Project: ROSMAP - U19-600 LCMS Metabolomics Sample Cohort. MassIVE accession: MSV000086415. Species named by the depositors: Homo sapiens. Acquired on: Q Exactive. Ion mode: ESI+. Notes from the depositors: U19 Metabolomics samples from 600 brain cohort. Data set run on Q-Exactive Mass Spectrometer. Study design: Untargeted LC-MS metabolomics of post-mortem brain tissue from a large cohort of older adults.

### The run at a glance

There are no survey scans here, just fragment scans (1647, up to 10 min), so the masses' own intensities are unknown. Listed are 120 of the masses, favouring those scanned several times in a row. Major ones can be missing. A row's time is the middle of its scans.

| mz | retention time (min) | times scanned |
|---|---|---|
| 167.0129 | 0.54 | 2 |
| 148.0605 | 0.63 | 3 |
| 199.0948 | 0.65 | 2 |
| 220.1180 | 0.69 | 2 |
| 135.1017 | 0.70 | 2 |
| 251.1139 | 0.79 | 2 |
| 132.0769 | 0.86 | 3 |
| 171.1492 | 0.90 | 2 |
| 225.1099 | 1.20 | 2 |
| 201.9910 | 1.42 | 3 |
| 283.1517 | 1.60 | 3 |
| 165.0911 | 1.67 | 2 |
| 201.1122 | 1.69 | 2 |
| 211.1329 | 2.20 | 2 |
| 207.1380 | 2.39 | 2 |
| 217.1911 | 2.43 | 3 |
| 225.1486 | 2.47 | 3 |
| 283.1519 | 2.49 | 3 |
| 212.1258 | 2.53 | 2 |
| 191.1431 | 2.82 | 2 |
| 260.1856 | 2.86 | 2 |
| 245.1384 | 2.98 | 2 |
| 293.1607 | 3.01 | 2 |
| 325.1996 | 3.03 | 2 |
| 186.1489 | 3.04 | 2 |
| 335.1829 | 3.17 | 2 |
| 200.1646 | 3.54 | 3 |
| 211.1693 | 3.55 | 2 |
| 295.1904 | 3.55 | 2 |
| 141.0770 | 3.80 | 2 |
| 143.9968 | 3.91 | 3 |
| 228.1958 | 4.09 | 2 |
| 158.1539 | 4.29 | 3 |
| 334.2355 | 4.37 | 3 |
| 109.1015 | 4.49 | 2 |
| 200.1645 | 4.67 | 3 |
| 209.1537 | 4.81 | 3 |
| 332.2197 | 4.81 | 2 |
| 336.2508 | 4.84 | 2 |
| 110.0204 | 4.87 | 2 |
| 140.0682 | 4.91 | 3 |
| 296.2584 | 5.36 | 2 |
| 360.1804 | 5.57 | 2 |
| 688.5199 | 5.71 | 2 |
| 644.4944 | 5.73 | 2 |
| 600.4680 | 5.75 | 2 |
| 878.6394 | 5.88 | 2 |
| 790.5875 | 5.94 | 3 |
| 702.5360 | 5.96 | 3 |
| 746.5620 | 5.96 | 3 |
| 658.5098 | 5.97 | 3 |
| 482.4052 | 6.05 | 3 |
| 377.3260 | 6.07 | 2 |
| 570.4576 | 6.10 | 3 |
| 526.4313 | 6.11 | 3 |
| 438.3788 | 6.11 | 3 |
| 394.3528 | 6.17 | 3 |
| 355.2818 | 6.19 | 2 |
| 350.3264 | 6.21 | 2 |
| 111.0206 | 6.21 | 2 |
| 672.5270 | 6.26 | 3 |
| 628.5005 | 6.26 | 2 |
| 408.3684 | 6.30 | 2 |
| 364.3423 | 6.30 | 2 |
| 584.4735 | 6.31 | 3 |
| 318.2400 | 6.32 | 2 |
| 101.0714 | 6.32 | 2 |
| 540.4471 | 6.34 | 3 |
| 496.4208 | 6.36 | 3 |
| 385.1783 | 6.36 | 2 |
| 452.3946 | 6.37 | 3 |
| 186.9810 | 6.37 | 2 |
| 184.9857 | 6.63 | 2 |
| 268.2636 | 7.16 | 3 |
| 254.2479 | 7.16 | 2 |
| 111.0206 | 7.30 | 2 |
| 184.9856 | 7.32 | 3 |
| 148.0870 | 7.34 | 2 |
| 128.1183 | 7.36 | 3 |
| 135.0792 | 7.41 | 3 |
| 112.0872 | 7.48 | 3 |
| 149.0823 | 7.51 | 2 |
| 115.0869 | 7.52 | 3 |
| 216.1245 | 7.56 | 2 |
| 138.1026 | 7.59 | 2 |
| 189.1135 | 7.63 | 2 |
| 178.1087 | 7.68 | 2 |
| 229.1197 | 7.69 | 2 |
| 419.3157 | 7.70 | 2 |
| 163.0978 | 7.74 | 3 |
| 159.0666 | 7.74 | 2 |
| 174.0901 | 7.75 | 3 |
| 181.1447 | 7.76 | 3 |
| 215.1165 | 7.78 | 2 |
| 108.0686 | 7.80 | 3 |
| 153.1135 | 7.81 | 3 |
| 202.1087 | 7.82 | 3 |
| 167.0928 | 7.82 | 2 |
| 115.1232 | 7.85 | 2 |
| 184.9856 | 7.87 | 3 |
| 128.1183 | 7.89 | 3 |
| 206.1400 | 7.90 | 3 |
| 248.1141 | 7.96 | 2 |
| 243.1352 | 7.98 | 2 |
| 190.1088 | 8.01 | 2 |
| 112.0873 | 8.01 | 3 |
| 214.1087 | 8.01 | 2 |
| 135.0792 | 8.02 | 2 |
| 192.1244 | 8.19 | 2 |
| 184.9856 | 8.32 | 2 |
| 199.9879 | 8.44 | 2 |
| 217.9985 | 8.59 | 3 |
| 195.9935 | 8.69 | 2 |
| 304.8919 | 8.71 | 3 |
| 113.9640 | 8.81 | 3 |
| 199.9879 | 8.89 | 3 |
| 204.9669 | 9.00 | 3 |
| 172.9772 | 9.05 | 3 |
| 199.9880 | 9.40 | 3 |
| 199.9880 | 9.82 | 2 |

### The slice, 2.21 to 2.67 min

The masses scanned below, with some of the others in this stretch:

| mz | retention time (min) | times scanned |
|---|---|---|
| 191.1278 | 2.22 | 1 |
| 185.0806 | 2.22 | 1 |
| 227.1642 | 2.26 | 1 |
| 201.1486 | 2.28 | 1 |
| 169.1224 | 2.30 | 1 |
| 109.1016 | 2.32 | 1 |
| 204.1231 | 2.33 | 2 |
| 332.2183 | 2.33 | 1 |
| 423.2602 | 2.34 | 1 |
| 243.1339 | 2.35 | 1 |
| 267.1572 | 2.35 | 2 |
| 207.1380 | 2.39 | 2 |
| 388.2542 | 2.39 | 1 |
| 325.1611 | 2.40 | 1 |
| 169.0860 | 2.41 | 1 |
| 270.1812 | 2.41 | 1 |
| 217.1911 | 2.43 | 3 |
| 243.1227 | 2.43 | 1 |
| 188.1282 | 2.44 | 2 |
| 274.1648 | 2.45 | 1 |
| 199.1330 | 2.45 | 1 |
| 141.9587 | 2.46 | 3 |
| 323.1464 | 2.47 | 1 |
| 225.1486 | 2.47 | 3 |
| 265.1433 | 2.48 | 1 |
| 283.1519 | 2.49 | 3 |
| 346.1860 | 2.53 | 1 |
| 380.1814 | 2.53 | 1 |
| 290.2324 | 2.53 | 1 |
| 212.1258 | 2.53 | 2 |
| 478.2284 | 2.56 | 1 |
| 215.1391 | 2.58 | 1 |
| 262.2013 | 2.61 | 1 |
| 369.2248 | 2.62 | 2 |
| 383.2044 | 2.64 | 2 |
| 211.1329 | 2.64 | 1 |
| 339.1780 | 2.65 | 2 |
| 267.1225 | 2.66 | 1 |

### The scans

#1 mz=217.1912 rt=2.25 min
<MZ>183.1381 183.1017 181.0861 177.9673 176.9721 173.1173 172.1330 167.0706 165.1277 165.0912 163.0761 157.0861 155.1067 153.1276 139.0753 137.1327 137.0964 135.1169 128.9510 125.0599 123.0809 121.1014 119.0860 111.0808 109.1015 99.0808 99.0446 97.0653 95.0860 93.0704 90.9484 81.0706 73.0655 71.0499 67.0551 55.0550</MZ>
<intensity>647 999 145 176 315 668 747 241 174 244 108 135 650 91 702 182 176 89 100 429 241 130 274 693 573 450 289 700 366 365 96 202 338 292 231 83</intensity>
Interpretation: Tentative composition C11H25N2O2+. This ion alone may not settle the call. Some main peaks are unassigned, so the spectrum may be mixed.

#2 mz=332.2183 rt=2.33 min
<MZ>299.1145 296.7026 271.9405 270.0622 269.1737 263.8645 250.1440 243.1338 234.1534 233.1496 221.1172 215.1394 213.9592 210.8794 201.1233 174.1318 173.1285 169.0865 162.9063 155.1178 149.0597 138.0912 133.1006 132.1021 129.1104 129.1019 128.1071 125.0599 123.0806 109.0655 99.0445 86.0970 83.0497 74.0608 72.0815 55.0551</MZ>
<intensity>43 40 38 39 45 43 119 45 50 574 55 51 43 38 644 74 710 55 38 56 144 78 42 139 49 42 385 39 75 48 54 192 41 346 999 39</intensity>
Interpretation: C15H30N3O5+; most likely C15H29N3O5 as [M+H]+. No structure assigned. Confidence 0.97.
Annotated peaks:
72.0815 C4H10N+
74.0608 C3H8NO+
83.0497 C5H7O+
86.0970 C5H12N+
99.0445 C5H7O2+
109.0655 C7H9O+
123.0806 C8H11O+
128.1071 C7H14NO+
129.1019 C6H13N2O+
132.1021 C6H14NO2+
133.1006 C10H13+
138.0912 C8H12NO+
149.0597 C9H9O2+
155.1178 C8H15N2O+
169.0865 C9H13O3+
173.1285 C8H17N2O2+
201.1233 C9H17N2O3+
215.1394 C10H19N2O3+
221.1172 C13H17O3+
233.1496 C10H21N2O4+ (loss of C5H9NO)
243.1338 C11H19N2O4+ (loss of C4H11NO)
250.1440 C14H20NO3+
Ranked candidates for C15H29N3O5 [M+H]+:
Val-Thr-Leu, CC(C)CC(NC(=O)C(NC(=O)C(N)C(C)C)C(C)O)C(=O)O (0.16)
Val-Thr-Ile, CCC(C)C(NC(=O)C(NC(=O)C(N)C(C)C)C(C)O)C(=O)O (0.06)
none of these (0.78)

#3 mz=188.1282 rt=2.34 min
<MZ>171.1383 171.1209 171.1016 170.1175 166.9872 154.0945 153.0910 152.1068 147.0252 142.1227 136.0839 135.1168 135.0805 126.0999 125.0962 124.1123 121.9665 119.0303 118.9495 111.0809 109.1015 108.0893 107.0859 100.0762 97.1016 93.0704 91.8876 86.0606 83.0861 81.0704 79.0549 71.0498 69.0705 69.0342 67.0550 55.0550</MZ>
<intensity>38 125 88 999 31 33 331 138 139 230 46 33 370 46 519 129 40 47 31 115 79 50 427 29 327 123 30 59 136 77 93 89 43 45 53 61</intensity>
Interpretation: Tentatively 9-amino-9-oxononanoic acid, NC(=O)CCCCCCCC(=O)O (C9H17NO3, [M+H]+). Confidence 0.51.
Annotated peaks:
55.0550 C4H7+
67.0550 C5H7+
69.0342 C4H5O+
69.0705 C5H9+
71.0498 C4H7O+
79.0549 C6H7+
81.0704 C6H9+
83.0861 C6H11+
86.0606 C4H8NO+
93.0704 C7H9+
97.1016 C7H13+ (loss of C2H5NO3)
107.0859 C8H11+
109.1015 C8H13+ (loss of CH5NO3)
111.0809 C7H11O+ (loss of C2H7NO2)
124.1123 C8H14N+ (loss of CH2O2 + H2O)
125.0962 C8H13O+ (loss of CH5NO2)
135.0805 C9H11O+ (loss of 2 H2O + NH3)
142.1227 C8H16NO+ (loss of CH2O2)
152.1068 C9H14NO+ (loss of 2 H2O)
153.0910 C9H13O2+ (loss of H2O + NH3)
170.1175 C9H16NO2+ (loss of H2O)
171.1016 C9H15O3+ (loss of NH3)
Ranked candidates for C9H17NO3 [M+H]+:
9-amino-9-oxononanoic acid, NC(=O)CCCCCCCC(=O)O (0.51)
8-amino-7-oxononanoic acid, CC(N)C(=O)CCCCCC(=O)O (0.07)
8-amino-2-methyl-8-oxooctanoic acid, CC(CCCCCC(N)=O)C(=O)O (0.05)
none of these (0.37)

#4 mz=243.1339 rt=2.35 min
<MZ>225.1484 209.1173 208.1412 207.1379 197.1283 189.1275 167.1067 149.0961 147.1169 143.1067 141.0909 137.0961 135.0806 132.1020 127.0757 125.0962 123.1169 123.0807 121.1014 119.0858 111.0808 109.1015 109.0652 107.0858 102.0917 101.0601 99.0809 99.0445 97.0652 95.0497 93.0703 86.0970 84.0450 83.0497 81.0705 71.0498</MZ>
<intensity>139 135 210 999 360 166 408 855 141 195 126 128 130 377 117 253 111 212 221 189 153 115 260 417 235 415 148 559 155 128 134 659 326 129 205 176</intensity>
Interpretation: C11H19N2O4+; most likely C11H18N2O4 as [M+H]+. No structure assigned. Confidence 0.78.
Annotated peaks:
71.0498 C4H7O+
81.0705 C6H9+
83.0497 C5H7O+
84.0450 C4H6NO+
86.0970 C5H12N+
93.0703 C7H9+
95.0497 C6H7O+
97.0652 C6H9O+
99.0445 C5H7O2+
99.0809 C6H11O+
101.0601 C5H9O2+
102.0917 C5H12NO+
107.0858 C8H11+
109.0652 C7H9O+
109.1015 C8H13+
111.0808 C7H11O+
119.0858 C9H11+
121.1014 C9H13+
123.0807 C8H11O+
123.1169 C9H15+
125.0962 C8H13O+
127.0757 C7H11O2+
132.1020 C6H14NO2+
135.0806 C9H11O+
137.0961 C9H13O+
141.0909 C8H13O2+
143.1067 C8H15O2+
149.0961 C10H13O+ (loss of CH6N2O3)
167.1067 C10H15O2+ (loss of CH4N2O2)
197.1283 C10H17N2O2+ (loss of CH2O2)

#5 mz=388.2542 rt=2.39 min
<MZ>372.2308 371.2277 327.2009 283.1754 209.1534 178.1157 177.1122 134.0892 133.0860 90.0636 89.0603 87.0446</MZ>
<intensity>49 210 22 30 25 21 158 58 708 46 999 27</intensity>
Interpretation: Likely Octaethylene glycol, OCCOCCOCCOCCOCCOCCOCCOCCO (C16H34O9, [M+NH4]+). Confidence 0.90.
Annotated peaks:
89.0603 C4H9O2+ from *CCOCCO
133.0860 C6H13O3+ from *CCOCCOCCO
177.1122 C8H17O4+ from *CCOCCOCCOCCO
371.2277 C16H35O9+ (loss of NH3)
Ranked candidates for C16H34O9 [M+NH4]+:
Octaethylene glycol, OCCOCCOCCOCCOCCOCCOCCOCCO (0.90)
none of these (0.10)

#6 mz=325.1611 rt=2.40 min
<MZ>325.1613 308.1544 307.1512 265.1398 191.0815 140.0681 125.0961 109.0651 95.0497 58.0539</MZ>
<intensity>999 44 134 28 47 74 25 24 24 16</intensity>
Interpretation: Tentative composition C15H26NaO6+. A better scan would help confirm this.

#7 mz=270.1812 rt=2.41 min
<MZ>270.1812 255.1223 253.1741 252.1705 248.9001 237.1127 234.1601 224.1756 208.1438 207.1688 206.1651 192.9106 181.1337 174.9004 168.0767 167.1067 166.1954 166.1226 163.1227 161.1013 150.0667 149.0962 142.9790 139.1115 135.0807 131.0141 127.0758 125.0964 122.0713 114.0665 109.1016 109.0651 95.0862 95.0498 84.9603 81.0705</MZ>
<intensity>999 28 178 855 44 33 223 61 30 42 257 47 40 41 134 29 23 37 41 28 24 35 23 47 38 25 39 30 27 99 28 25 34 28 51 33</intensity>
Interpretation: C13H24N3O3+; most likely C13H23N3O3 as [M+H]+. No structure assigned. Confidence 0.93.
Annotated peaks:
114.0665 C4H8N3O+
127.0758 C7H11O2+
135.0807 C9H11O+
139.1115 C9H15O+
149.0962 C10H13O+
163.1227 C10H15N2+
166.1226 C10H16NO+
168.0767 C7H10N3O2+
181.1337 C10H17N2O+ (loss of C3H7NO2)
206.1651 C12H20N3+ (loss of CH2O2 + H2O)
224.1756 C12H22N3O+ (loss of CH2O2)
234.1601 C13H20N3O+ (loss of 2 H2O)
252.1705 C13H22N3O2+ (loss of H2O)
270.1812 C13H24N3O3+ (precursor)

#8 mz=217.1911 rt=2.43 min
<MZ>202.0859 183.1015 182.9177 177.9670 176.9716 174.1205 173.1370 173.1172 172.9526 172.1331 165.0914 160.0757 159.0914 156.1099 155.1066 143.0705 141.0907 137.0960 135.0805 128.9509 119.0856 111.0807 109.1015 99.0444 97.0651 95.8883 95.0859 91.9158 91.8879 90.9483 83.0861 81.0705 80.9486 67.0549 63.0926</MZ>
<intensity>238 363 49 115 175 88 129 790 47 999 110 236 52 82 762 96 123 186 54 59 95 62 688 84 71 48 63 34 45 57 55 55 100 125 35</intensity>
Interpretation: Tentative composition C11H25N2O2+. This ion alone may not settle the call. Some main peaks are unassigned, so the spectrum may be mixed.

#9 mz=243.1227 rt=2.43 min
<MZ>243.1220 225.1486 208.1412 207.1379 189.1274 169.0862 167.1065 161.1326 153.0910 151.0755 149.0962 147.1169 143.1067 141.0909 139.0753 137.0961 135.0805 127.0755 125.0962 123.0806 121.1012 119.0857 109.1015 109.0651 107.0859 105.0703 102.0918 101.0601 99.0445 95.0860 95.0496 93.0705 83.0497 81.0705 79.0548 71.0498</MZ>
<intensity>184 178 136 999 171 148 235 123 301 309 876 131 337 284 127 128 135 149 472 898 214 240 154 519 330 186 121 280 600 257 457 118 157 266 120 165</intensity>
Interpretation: C12H19O5+; most likely C12H18O5 as [M+H]+. No structure assigned. Confidence 0.86.
Annotated peaks:
71.0498 C4H7O+
79.0548 C6H7+
81.0705 C6H9+
83.0497 C5H7O+
93.0705 C7H9+
95.0496 C6H7O+
95.0860 C7H11+
99.0445 C5H7O2+
101.0601 C5H9O2+
105.0703 C8H9+
107.0859 C8H11+
109.0651 C7H9O+
109.1015 C8H13+
119.0857 C9H11+
121.1012 C9H13+
123.0806 C8H11O+
125.0962 C8H13O+
127.0755 C7H11O2+
135.0805 C9H11O+
137.0961 C9H13O+
139.0753 C8H11O2+
141.0909 C8H13O2+
143.1067 C8H15O2+
147.1169 C11H15+ (loss of CH4O5)
149.0962 C10H13O+ (loss of C2H6O4)
151.0755 C9H11O2+ (loss of C3H8O3)
153.0910 C9H13O2+ (loss of C3H6O3)
167.1065 C10H15O2+ (loss of C2H4O3)
169.0862 C9H13O3+ (loss of C3H6O2)
243.1220 C12H19O5+ (precursor)

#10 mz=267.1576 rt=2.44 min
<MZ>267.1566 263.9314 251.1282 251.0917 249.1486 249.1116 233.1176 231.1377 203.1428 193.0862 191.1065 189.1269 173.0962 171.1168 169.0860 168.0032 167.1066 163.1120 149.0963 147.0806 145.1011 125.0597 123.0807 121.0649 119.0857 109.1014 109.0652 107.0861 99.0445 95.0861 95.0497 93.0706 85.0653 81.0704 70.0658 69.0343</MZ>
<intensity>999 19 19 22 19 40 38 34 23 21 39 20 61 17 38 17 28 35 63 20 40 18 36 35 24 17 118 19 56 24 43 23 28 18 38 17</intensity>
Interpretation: Neutral losses: H2O to 249.1486, 2 H2O to 231.1377, CH2O2 + H2O to 203.1428. By mass alone: 163.1120 C11H15O+, 149.0963 C10H13O+, 147.0806 C10H11O+, 145.1011 C11H13+, 125.0597 C7H9O2+, 123.0807 C8H11O+, 121.0649 C8H9O+, 119.0857 C9H11+, 109.1014 C8H13+, 109.0652 C7H9O+, 99.0445 C5H7O2+, 95.0861 C7H11+, 85.0653 C5H9O+, 81.0704 C6H9+, 70.0658 C4H8N+. Possible markers: 70.0658 (proline immonium).

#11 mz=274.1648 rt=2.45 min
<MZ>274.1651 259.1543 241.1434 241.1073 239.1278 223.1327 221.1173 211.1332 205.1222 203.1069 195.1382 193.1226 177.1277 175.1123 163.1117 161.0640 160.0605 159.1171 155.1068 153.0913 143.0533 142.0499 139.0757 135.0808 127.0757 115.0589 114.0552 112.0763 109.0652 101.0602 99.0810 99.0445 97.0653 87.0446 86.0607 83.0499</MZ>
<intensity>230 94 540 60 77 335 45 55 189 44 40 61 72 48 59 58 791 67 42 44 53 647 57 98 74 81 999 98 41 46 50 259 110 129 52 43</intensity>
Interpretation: C13H24NO5+; most likely C13H23NO5 as [M+H]+. No structure assigned. Confidence 0.84.
Annotated peaks:
83.0499 C5H7O+
86.0607 C4H8NO+
87.0446 C4H7O2+
97.0653 C6H9O+
99.0445 C5H7O2+
99.0810 C6H11O+
101.0602 C5H9O2+
109.0652 C7H9O+
112.0763 C6H10NO+
114.0552 C5H8NO2+
127.0757 C7H11O2+
135.0808 C9H11O+
139.0757 C8H11O2+
142.0499 C6H8NO3+
153.0913 C9H13O2+
155.1068 C9H15O2+
159.1171 C12H15+
160.0605 C6H10NO4+
163.1117 C11H15O+
175.1123 C12H15O+
177.1277 C12H17O+
193.1226 C12H17O2+
195.1382 C12H19O2+ (loss of CH5NO3)
203.1069 C13H15O2+
211.1332 C12H19O3+ (loss of CH5NO2)
221.1173 C13H17O3+ (loss of 2 H2O + NH3)
239.1278 C13H19O4+ (loss of H2O + NH3)
274.1651 C13H24NO5+ (precursor)

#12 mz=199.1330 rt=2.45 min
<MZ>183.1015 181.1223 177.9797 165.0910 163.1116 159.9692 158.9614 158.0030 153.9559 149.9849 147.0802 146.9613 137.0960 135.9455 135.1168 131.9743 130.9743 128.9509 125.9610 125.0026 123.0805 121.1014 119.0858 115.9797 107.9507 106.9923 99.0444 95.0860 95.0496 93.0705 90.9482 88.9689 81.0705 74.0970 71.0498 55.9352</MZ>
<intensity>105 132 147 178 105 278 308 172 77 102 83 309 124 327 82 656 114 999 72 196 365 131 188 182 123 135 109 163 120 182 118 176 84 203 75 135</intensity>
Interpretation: C11H19O3+; most likely C11H18O3 as [M+H]+. No structure assigned. Some main peaks are unassigned, so the spectrum may be mixed.

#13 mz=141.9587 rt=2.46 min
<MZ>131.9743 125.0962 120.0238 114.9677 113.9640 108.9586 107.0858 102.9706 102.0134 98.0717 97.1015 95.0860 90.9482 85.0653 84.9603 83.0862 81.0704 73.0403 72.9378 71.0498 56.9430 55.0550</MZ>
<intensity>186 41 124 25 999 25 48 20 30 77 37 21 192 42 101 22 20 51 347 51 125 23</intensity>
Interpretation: Reads as inorganic or metal-containing ion. Confidence 0.80.

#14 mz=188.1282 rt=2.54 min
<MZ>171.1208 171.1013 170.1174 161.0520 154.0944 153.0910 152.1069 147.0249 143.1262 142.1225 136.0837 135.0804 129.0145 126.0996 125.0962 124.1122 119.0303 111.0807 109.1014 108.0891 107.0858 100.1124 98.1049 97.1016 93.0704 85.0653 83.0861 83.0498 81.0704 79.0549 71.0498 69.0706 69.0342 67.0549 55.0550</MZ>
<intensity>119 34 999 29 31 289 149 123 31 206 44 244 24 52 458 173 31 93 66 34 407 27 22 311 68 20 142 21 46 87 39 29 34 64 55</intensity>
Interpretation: Tentatively 9-amino-9-oxononanoic acid, NC(=O)CCCCCCCC(=O)O (C9H17NO3, [M+H]+). Confidence 0.51.
Annotated peaks:
55.0550 C4H7+
67.0549 C5H7+
79.0549 C6H7+
81.0704 C6H9+
83.0861 C6H11+
93.0704 C7H9+
97.1016 C7H13+ (loss of C2H5NO3)
107.0858 C8H11+
109.1014 C8H13+ (loss of CH5NO3)
111.0807 C7H11O+ (loss of C2H7NO2)
124.1122 C8H14N+ (loss of CH2O2 + H2O)
125.0962 C8H13O+ (loss of CH5NO2)
135.0804 C9H11O+ (loss of 2 H2O + NH3)
142.1225 C8H16NO+ (loss of CH2O2)
152.1069 C9H14NO+ (loss of 2 H2O)
153.0910 C9H13O2+ (loss of H2O + NH3)
170.1174 C9H16NO2+ (loss of H2O)
Ranked candidates for C9H17NO3 [M+H]+:
9-amino-9-oxononanoic acid, NC(=O)CCCCCCCC(=O)O (0.51)
8-amino-7-oxononanoic acid, CC(N)C(=O)CCCCCC(=O)O (0.07)
8-amino-2-methyl-8-oxooctanoic acid, CC(CCCCCC(N)=O)C(=O)O (0.05)
none of these (0.37)

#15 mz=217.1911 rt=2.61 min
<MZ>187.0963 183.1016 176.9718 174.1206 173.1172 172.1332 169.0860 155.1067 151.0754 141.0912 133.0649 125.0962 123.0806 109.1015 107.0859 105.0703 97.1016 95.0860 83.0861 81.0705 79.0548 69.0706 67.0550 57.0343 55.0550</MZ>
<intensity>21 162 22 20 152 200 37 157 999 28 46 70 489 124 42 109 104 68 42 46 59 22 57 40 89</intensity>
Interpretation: The ion is C11H25N2O2+. This ion alone may not settle the call. Some main peaks are unassigned, so the spectrum may be mixed.

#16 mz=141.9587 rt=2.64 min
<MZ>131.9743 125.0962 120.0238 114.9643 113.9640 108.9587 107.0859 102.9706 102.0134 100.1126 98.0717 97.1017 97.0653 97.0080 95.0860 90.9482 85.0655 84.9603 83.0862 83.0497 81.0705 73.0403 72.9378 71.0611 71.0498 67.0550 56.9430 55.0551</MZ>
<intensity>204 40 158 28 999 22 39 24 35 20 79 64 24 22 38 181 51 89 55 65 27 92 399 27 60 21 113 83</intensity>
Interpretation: Reads as inorganic or metal-containing ion. Confidence 0.80.

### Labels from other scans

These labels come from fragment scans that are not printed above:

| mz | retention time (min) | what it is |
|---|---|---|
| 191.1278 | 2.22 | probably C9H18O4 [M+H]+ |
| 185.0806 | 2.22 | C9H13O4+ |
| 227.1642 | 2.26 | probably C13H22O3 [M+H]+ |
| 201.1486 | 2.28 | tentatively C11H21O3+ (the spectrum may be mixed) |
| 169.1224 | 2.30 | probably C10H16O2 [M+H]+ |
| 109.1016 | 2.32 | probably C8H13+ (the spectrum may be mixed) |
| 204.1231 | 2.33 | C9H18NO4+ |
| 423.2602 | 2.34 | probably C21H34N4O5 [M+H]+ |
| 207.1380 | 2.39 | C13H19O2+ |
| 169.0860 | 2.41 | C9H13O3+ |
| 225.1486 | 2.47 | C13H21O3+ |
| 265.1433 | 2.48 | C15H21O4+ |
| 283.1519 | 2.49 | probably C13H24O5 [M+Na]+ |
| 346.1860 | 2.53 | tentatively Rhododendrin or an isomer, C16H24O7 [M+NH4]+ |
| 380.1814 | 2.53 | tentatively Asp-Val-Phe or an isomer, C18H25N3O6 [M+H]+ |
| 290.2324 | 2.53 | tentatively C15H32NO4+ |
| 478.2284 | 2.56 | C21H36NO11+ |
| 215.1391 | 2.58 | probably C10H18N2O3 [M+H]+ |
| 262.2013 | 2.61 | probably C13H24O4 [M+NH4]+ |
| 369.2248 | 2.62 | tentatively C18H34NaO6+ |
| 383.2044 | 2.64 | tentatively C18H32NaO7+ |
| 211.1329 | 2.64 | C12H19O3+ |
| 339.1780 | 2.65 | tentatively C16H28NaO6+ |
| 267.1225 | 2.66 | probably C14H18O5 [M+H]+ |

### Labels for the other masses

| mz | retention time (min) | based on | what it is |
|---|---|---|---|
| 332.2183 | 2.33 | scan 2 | probably C15H29N3O5 [M+H]+ |
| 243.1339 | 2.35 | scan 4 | probably C11H18N2O4 [M+H]+ |
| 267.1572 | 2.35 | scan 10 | unknown |
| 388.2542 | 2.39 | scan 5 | likely Octaethylene glycol, C16H34O9 [M+NH4]+, usually a lab contaminant |
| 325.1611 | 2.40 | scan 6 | tentatively C15H26NaO6+ |
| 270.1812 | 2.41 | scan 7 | probably C13H23N3O3 [M+H]+ |
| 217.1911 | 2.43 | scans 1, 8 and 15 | tentatively C11H25N2O2+ (the spectrum may be mixed) |
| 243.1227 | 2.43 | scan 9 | probably C12H18O5 [M+H]+ |
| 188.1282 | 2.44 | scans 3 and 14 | tentatively 9-amino-9-oxononanoic acid, C9H17NO3 [M+H]+ |
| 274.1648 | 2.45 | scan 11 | probably C13H23NO5 [M+H]+ |
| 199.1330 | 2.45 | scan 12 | probably C11H18O3 [M+H]+ (the spectrum may be mixed) |
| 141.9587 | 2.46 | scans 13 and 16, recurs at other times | probably an inorganic or metal-containing ion (perhaps background, or a peak's tail) |
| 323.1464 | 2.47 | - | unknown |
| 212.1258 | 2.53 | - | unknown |